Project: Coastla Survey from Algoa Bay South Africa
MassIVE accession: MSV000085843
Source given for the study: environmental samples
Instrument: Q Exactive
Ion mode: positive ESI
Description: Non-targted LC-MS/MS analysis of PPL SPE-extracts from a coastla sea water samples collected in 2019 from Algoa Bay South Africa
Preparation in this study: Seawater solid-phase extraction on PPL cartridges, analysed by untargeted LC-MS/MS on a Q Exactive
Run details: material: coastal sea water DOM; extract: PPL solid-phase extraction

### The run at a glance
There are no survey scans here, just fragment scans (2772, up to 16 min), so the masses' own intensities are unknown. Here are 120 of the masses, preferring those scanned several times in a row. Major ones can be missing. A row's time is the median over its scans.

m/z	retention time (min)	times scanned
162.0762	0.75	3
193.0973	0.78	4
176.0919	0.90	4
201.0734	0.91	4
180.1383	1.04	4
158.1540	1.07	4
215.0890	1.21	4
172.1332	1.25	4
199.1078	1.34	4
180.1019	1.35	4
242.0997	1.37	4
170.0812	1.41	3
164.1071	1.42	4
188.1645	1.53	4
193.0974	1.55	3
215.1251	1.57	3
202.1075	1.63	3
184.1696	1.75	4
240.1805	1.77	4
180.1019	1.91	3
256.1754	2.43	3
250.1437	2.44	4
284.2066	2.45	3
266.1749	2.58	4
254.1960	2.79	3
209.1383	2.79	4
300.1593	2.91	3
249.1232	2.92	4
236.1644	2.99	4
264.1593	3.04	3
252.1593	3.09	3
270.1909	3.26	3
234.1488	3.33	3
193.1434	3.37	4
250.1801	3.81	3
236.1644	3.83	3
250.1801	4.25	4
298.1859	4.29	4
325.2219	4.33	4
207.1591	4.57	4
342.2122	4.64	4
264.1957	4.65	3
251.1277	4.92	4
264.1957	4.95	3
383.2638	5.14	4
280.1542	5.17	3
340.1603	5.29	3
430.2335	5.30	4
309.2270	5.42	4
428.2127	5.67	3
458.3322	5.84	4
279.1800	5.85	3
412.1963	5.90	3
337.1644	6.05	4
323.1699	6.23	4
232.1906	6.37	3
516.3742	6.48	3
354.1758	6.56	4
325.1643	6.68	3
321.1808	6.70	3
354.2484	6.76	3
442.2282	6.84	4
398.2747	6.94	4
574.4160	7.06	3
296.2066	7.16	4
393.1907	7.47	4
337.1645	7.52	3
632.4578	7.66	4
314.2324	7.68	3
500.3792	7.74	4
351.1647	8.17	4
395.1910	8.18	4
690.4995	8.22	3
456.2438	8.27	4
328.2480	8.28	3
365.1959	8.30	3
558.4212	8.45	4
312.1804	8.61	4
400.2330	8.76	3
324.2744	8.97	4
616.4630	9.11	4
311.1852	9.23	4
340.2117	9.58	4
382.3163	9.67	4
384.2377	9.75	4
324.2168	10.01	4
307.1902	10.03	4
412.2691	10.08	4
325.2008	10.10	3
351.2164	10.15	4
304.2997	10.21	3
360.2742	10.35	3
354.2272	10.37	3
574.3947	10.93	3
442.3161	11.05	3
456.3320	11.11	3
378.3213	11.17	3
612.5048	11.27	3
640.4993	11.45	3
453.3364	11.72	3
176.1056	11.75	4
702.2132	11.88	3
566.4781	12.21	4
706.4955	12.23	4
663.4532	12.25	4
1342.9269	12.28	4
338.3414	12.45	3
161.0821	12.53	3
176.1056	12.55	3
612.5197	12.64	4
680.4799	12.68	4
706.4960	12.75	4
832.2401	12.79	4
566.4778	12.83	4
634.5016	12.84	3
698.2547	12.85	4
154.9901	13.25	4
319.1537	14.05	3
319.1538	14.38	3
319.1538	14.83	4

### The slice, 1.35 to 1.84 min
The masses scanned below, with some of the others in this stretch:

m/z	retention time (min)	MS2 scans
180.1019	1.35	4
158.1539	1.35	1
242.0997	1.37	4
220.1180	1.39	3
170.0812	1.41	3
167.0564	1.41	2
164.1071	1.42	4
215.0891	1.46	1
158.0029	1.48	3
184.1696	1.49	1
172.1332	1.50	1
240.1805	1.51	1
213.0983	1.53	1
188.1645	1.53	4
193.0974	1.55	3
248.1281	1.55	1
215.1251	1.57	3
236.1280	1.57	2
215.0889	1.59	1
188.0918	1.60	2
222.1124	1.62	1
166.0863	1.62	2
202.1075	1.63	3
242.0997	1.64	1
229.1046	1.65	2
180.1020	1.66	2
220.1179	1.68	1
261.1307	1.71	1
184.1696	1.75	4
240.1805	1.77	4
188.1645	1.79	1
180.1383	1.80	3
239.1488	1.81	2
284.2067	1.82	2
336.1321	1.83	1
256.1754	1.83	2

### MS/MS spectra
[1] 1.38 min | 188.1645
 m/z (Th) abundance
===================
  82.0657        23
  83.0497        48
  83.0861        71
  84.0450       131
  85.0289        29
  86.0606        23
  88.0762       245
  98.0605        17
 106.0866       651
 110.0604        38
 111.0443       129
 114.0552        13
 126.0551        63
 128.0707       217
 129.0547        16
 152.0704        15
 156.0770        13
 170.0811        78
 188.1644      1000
Ion C10H22NO2+, likely [M+H]+ of C10H21NO2; structure open. (p = 0.98).
Candidates for C10H21NO2 [M+H]+, with the chance of each:
0.13 Cyclohexyldiethanolamine, OCCN(CCO)C1CCCCC1
0.87 other
Assigned peaks:
188.1644 = C10H22NO2+ precursor
106.0866 = C4H12NO2+ loss of C6H10
88.0762 = C4H10NO+
85.0289 = C4H5O2+
84.0450 = C4H6NO+
83.0861 = C6H11+
83.0497 = C5H7O+

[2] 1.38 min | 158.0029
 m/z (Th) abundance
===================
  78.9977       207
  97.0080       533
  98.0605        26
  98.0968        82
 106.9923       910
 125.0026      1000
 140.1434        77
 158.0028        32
No confident formula. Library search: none.

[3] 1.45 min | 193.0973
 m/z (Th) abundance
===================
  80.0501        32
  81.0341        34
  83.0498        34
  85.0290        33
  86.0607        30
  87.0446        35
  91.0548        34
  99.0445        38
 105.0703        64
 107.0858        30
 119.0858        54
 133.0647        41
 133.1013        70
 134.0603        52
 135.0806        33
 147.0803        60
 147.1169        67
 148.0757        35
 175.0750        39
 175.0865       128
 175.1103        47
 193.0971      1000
Tentative composition C10H13N2O2+. (p = 0.72).
Assigned peaks:
193.0971 = C10H13N2O2+ precursor
175.0865 = C10H11N2O+ loss of H2O
148.0757 = C9H10NO+ loss of CH3NO
134.0603 = C8H8NO+ loss of C2H5NO
133.0647 = C9H9O+ loss of CH4N2O
119.0858 = C9H11+ loss of CH2N2O2
107.0858 = C8H11+ loss of C2H2N2O2
105.0703 = C8H9+ loss of C2H4N2O2
99.0445 = C5H7O2+ loss of C5H6N2
91.0548 = C7H7+
87.0446 = C4H7O2+
86.0607 = C4H8NO+
85.0290 = C4H5O2+
83.0498 = C5H7O+
81.0341 = C5H5O+
80.0501 = C5H6N+

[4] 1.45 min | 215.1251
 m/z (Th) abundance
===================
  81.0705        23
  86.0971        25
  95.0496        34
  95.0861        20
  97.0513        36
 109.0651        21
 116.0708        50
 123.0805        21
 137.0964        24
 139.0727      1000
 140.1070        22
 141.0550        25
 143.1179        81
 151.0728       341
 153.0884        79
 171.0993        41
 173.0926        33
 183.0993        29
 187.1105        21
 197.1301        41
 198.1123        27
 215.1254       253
[M+H]+ of C7H14N6O2; a weak lead is 2-N,4-N-bis(methoxymethyl)-1,3,5-triazine-2,4,6-triamine, COCNc1nc(N)nc(NCOC)n1 or something close to it. (p = 0.50)

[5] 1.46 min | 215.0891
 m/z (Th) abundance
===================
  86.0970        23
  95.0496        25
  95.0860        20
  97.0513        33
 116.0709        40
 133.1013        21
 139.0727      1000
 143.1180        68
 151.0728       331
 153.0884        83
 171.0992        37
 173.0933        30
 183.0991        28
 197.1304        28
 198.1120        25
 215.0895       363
Ion C8H16NaO5+, likely [M+Na]+ of C8H16O5; structure open. (p = 0.82).
Assigned peaks:
215.0895 = C8H16NaO5+ precursor
153.0884 = C7H14NaO2+ loss of CH2O3
151.0728 = C7H12NaO2+ loss of CH2O2 + H2O
139.0727 = C6H12NaO2+ loss of C2H4O3

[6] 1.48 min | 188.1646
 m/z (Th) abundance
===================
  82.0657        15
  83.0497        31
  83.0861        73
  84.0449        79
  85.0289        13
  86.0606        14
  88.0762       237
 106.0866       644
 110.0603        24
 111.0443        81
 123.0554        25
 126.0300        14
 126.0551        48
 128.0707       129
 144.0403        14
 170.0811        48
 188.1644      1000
Tentatively Cyclohexyldiethanolamine, OCCN(CCO)C1CCCCC1 (C10H21NO2, [M+H]+). (p = 0.68).
Candidates for C10H21NO2 [M+H]+, with the chance of each:
0.68 Cyclohexyldiethanolamine, OCCN(CCO)C1CCCCC1
0.32 other
Assigned peaks:
188.1644 = C10H22NO2+ precursor
106.0866 = C4H12NO2+ loss of C6H10
88.0762 = C4H10NO+
84.0449 = C4H6NO+
83.0861 = C6H11+
83.0497 = C5H7O+

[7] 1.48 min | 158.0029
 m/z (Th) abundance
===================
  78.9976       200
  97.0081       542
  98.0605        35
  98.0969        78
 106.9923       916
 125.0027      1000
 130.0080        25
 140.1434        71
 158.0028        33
No confident formula. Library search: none.

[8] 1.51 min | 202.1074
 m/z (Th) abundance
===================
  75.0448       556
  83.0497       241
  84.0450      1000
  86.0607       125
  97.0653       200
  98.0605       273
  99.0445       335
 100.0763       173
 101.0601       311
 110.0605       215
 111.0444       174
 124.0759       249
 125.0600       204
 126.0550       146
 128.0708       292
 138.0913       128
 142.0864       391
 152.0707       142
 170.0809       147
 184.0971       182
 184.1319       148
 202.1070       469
The ion is C9H16NO4+. (p = 1.00).
Assigned peaks:
202.1070 = C9H16NO4+ precursor
184.0971 = C9H14NO3+ loss of H2O
170.0809 = C8H12NO3+ loss of CH4O
152.0707 = C8H10NO2+
142.0864 = C7H12NO2+ loss of C2H4O2
138.0913 = C8H12NO+ loss of CH2O2 + H2O
128.0708 = C6H10NO2+ loss of C3H6O2
126.0550 = C6H8NO2+ loss of C3H8O2
125.0600 = C7H9O2+ loss of C2H7NO2
124.0759 = C7H10NO+ loss of C2H6O3
111.0444 = C6H7O2+ loss of C3H9NO2
110.0605 = C6H8NO+ loss of C3H8O3
101.0601 = C5H9O2+
100.0763 = C5H10NO+
99.0445 = C5H7O2+
98.0605 = C5H8NO+
97.0653 = C6H9O+
86.0607 = C4H8NO+
84.0450 = C4H6NO+
83.0497 = C5H7O+
75.0448 = C3H7O2+

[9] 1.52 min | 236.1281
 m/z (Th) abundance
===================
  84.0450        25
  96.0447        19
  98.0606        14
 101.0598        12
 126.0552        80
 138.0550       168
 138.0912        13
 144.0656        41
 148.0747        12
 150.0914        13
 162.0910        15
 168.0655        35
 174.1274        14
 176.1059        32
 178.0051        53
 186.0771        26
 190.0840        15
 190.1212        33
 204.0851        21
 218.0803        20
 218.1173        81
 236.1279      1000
The ion is C13H18NO3+. (p = 0.99).
Assigned peaks:
236.1279 = C13H18NO3+ precursor
218.1173 = C13H16NO2+ loss of H2O
174.1274 = C12H16N+ loss of CH2O3
168.0655 = C8H10NO3+ loss of C5H8
162.0910 = C10H12NO+ loss of C3H6O2
150.0914 = C9H12NO+ loss of C4H6O2
144.0656 = C6H10NO3+ loss of C7H8
138.0912 = C8H12NO+ loss of C5H6O2
138.0550 = C7H8NO2+ loss of C6H10O
126.0552 = C6H8NO2+
101.0598 = C5H9O2+
98.0606 = C5H8NO+
96.0447 = C5H6NO+
84.0450 = C4H6NO+

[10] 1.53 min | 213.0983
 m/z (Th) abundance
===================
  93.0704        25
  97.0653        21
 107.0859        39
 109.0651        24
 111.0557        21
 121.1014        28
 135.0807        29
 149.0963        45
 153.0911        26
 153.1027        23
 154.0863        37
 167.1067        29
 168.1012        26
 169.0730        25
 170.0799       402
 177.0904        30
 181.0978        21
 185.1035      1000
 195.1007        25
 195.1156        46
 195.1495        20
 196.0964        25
Tentative composition C8H13N4O3+. (p = 0.88).
Assigned peaks:
185.1035 = C7H13N4O2+ loss of CO
170.0799 = C6H10N4O2+•

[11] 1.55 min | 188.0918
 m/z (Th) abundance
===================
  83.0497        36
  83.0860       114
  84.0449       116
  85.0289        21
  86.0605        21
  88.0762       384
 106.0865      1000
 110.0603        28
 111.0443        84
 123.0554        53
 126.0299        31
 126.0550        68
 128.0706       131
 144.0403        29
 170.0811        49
The ion is C8H14NO4+. May be an in-source fragment. (p = 0.94).
Assigned peaks:
170.0811 = C8H12NO3+ loss of H2O
128.0706 = C6H10NO2+ loss of C2H4O2
126.0550 = C6H8NO2+ loss of C2H6O2
111.0443 = C6H7O2+ loss of C2H7NO2
106.0865 = C4H12NO2+ loss of C4H2O2
88.0762 = C4H10NO+
84.0449 = C4H6NO+
83.0860 = C6H11+

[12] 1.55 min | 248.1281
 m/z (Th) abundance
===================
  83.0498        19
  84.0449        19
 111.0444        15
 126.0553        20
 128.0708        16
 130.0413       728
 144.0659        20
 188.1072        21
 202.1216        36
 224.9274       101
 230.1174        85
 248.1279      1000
The ion is C14H18NO3+. (p = 0.98).
Assigned peaks:
248.1279 = C14H18NO3+ precursor
230.1174 = C14H16NO2+ loss of H2O
130.0413 = C9H6O+•

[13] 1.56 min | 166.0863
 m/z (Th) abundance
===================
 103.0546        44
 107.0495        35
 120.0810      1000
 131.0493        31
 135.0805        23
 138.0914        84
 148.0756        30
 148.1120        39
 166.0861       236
The ion is C9H12NO2+. (p = 1.00).
Assigned peaks:
166.0861 = C9H12NO2+ precursor
138.0914 = C8H12NO+ loss of CO
120.0810 = C8H10N+ loss of CH2O2
103.0546 = C8H7+ loss of CH5NO2

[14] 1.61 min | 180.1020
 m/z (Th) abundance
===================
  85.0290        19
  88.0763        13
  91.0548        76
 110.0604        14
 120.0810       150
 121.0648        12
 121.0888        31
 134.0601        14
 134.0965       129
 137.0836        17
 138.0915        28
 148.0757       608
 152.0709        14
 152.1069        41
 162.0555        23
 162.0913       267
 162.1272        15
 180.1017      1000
Ion C10H14NO2+, likely [M+H]+ of C10H13NO2; structure open. (p = 0.77).
Assigned peaks:
180.1017 = C10H14NO2+ precursor
162.0913 = C10H12NO+ loss of H2O
152.1069 = C9H14NO+ loss of CO
148.0757 = C9H10NO+ loss of CH4O
138.0915 = C8H12NO+ loss of C2H2O
134.0965 = C9H12N+ loss of CH2O2
120.0810 = C8H10N+ loss of C2H4O2
91.0548 = C7H7+ loss of C3H7NO2

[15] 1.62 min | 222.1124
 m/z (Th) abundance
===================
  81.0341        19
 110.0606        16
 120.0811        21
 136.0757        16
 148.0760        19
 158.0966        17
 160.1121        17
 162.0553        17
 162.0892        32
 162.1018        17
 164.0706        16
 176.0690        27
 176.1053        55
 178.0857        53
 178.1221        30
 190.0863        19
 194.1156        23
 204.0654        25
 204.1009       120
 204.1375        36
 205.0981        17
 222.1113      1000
Tentative composition C12H16NO3+.

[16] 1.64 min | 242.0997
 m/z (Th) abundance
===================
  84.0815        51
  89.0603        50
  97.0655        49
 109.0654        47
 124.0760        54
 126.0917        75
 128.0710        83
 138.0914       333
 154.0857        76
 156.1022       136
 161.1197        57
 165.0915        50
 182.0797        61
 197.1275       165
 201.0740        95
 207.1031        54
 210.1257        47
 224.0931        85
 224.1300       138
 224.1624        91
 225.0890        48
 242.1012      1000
Tentatively pantothenic acid, CC(C)(CO)C(O)C(=O)NCCC(=O)O (C9H17NO5, [M+Na]+). Another ion of the same compound would help confirm this. (p = 0.54).
Assigned peaks:
242.1012 = C9H17NNaO5+ precursor
201.0740 = C7H14NaO5+ loss of C2H3N
182.0797 = C7H13NNaO3+ loss of C2H4O2
156.1022 = C8H14NO2+ loss of CH3NaO3
154.0857 = C8H12NO2+
138.0914 = C8H12NO+
128.0710 = C6H10NO2+
126.0917 = C7H12NO+
124.0760 = C7H10NO+
109.0654 = C7H9O+
97.0655 = C6H9O+
89.0603 = C4H9O2+
84.0815 = C5H10N+

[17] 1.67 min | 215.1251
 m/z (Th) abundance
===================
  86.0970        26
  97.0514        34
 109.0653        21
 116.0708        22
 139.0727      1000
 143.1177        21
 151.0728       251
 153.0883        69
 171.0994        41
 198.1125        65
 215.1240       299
[M+H]+ of C7H14N6O2; a weak lead is 2-N,4-N-bis(methoxymethyl)-1,3,5-triazine-2,4,6-triamine, COCNc1nc(N)nc(NCOC)n1 or something close to it. (p = 0.50)

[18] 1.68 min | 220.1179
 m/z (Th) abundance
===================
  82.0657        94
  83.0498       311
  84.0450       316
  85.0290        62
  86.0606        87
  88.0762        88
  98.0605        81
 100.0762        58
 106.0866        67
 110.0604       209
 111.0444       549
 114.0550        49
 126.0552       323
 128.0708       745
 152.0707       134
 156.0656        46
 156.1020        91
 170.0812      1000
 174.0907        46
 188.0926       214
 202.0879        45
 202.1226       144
Comes out with scan 16, and the two masses fit one molecule, C9H17NO5, as [M+Na]+ there and [M+H]+ here. So this ion is probably C9H18NO5+.
Assigned peaks:
188.0926 = C8H14NO4+ loss of CH4O
170.0812 = C8H12NO3+
156.1020 = C8H14NO2+ loss of CH2O2 + H2O
156.0656 = C7H10NO3+
152.0707 = C8H10NO2+
128.0708 = C6H10NO2+ loss of C3H8O3
126.0552 = C6H8NO2+
114.0550 = C5H8NO2+
111.0444 = C6H7O2+
110.0604 = C6H8NO+
106.0866 = C4H12NO2+
100.0762 = C5H10NO+
98.0605 = C5H8NO+
88.0762 = C4H10NO+
86.0606 = C4H8NO+
85.0290 = C4H5O2+
84.0450 = C4H6NO+
83.0498 = C5H7O+
82.0657 = C5H8N+

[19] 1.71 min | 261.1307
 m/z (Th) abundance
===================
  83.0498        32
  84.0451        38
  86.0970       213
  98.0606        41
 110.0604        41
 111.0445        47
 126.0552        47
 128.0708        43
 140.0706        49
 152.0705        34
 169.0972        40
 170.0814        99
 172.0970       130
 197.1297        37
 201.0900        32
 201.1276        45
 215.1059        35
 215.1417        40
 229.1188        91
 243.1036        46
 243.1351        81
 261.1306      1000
Low-mass fragments fit 169.0972 C8H13N2O2+, 152.0705 C8H10NO2+, 140.0706 C7H10NO2+, 128.0708 C6H10NO2+, 126.0552 C6H8NO2+, 110.0604 C6H8NO+. No confident formula. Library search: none.

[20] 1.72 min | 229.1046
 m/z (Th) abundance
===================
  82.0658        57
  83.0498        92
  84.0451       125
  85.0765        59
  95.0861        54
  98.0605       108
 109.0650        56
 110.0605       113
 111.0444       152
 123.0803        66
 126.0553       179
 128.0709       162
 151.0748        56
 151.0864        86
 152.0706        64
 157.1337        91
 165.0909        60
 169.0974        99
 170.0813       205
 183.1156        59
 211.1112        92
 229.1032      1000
Low-mass fragments fit 170.0813 C8H12NO3+, 169.0974 C8H13N2O2+, 152.0706 C8H10NO2+, 151.0864 C8H11N2O+, 110.0605 C6H8NO+, 98.0605 C5H8NO+, 85.0765 C4H9N2+. No confident formula. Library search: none.

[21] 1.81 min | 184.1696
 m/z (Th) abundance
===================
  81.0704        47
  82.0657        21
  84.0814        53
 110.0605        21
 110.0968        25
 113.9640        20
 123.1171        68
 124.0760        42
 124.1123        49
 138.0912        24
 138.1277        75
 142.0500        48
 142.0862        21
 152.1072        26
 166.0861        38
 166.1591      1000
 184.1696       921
Ion C11H22NO+, likely [M+H]+ of C11H21NO; structure open. (p = 0.87).
Assigned peaks:
184.1696 = C11H22NO+ precursor
166.1591 = C11H20N+ loss of H2O
138.1277 = C9H16N+ loss of C2H6O
124.1123 = C8H14N+ loss of C3H8O
123.1171 = C9H15+ loss of C2H7NO
84.0814 = C5H10N+
81.0704 = C6H9+

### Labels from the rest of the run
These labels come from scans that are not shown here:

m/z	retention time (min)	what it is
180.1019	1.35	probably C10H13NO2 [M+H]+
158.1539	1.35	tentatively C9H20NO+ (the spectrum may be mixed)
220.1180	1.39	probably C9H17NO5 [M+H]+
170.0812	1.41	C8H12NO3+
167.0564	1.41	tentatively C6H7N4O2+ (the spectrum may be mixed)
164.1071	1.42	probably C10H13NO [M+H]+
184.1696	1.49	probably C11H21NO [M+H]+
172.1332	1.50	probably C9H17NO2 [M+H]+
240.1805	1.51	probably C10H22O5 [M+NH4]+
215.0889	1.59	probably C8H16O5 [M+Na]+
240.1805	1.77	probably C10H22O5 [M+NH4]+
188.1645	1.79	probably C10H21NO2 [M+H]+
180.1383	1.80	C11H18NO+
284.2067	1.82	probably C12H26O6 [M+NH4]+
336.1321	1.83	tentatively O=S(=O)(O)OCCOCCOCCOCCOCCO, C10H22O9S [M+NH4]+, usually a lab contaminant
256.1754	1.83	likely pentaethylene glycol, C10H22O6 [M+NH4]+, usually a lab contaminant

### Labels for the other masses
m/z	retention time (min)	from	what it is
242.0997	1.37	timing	probably [M+Na]+ of the molecule that gives 220.1180 (C9H17NO5)
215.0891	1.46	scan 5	probably C8H16O5 [M+Na]+
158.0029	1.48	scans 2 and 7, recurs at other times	unknown (perhaps background, or a peak's tail)
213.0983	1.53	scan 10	tentatively C8H13N4O3+
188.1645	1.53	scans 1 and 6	tentatively Cyclohexyldiethanolamine, C10H21NO2 [M+H]+, usually a lab contaminant
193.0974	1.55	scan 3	tentatively C10H13N2O2+
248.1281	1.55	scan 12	C14H18NO3+
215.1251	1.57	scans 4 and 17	tentatively 2-N,4-N-bis(methoxymethyl)-1,3,5-triazine-2,4,6-triamine or an isomer, C7H14N6O2 [M+H]+, usually a lab contaminant
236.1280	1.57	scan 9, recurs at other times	C13H18NO3+ (perhaps background, or a peak's tail)
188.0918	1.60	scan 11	C8H14NO4+
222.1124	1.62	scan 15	tentatively C12H16NO3+
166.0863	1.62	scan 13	C9H12NO2+
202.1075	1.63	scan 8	C9H16NO4+
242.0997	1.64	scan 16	tentatively pantothenic acid, C9H17NO5 [M+Na]+
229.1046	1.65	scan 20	unknown
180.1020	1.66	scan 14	probably C10H13NO2 [M+H]+
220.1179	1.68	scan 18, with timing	probably [M+H]+ of the molecule that gives 242.0997 (tentatively pantothenic acid)
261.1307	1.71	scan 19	unknown
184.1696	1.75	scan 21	probably C11H21NO [M+H]+
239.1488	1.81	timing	probably [M+H]+ of the molecule that gives 256.1754 (likely pentaethylene glycol), usually a lab contaminant

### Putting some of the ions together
- At 1.39 min, 2 masses probably come from one molecule, C9H17NO5: 220.1180 [M+H]+ and 242.0997 [M+Na]+.
- At 1.64 min, 2 masses probably come from one molecule, tentatively pantothenic acid (C9H17NO5): 242.0997 [M+Na]+ and 220.1179 [M+H]+.
- At 1.83 min, 2 masses probably come from one molecule, likely pentaethylene glycol (C10H22O6), usually a lab contaminant: 256.1754 [M+NH4]+ and 239.1488 [M+H]+.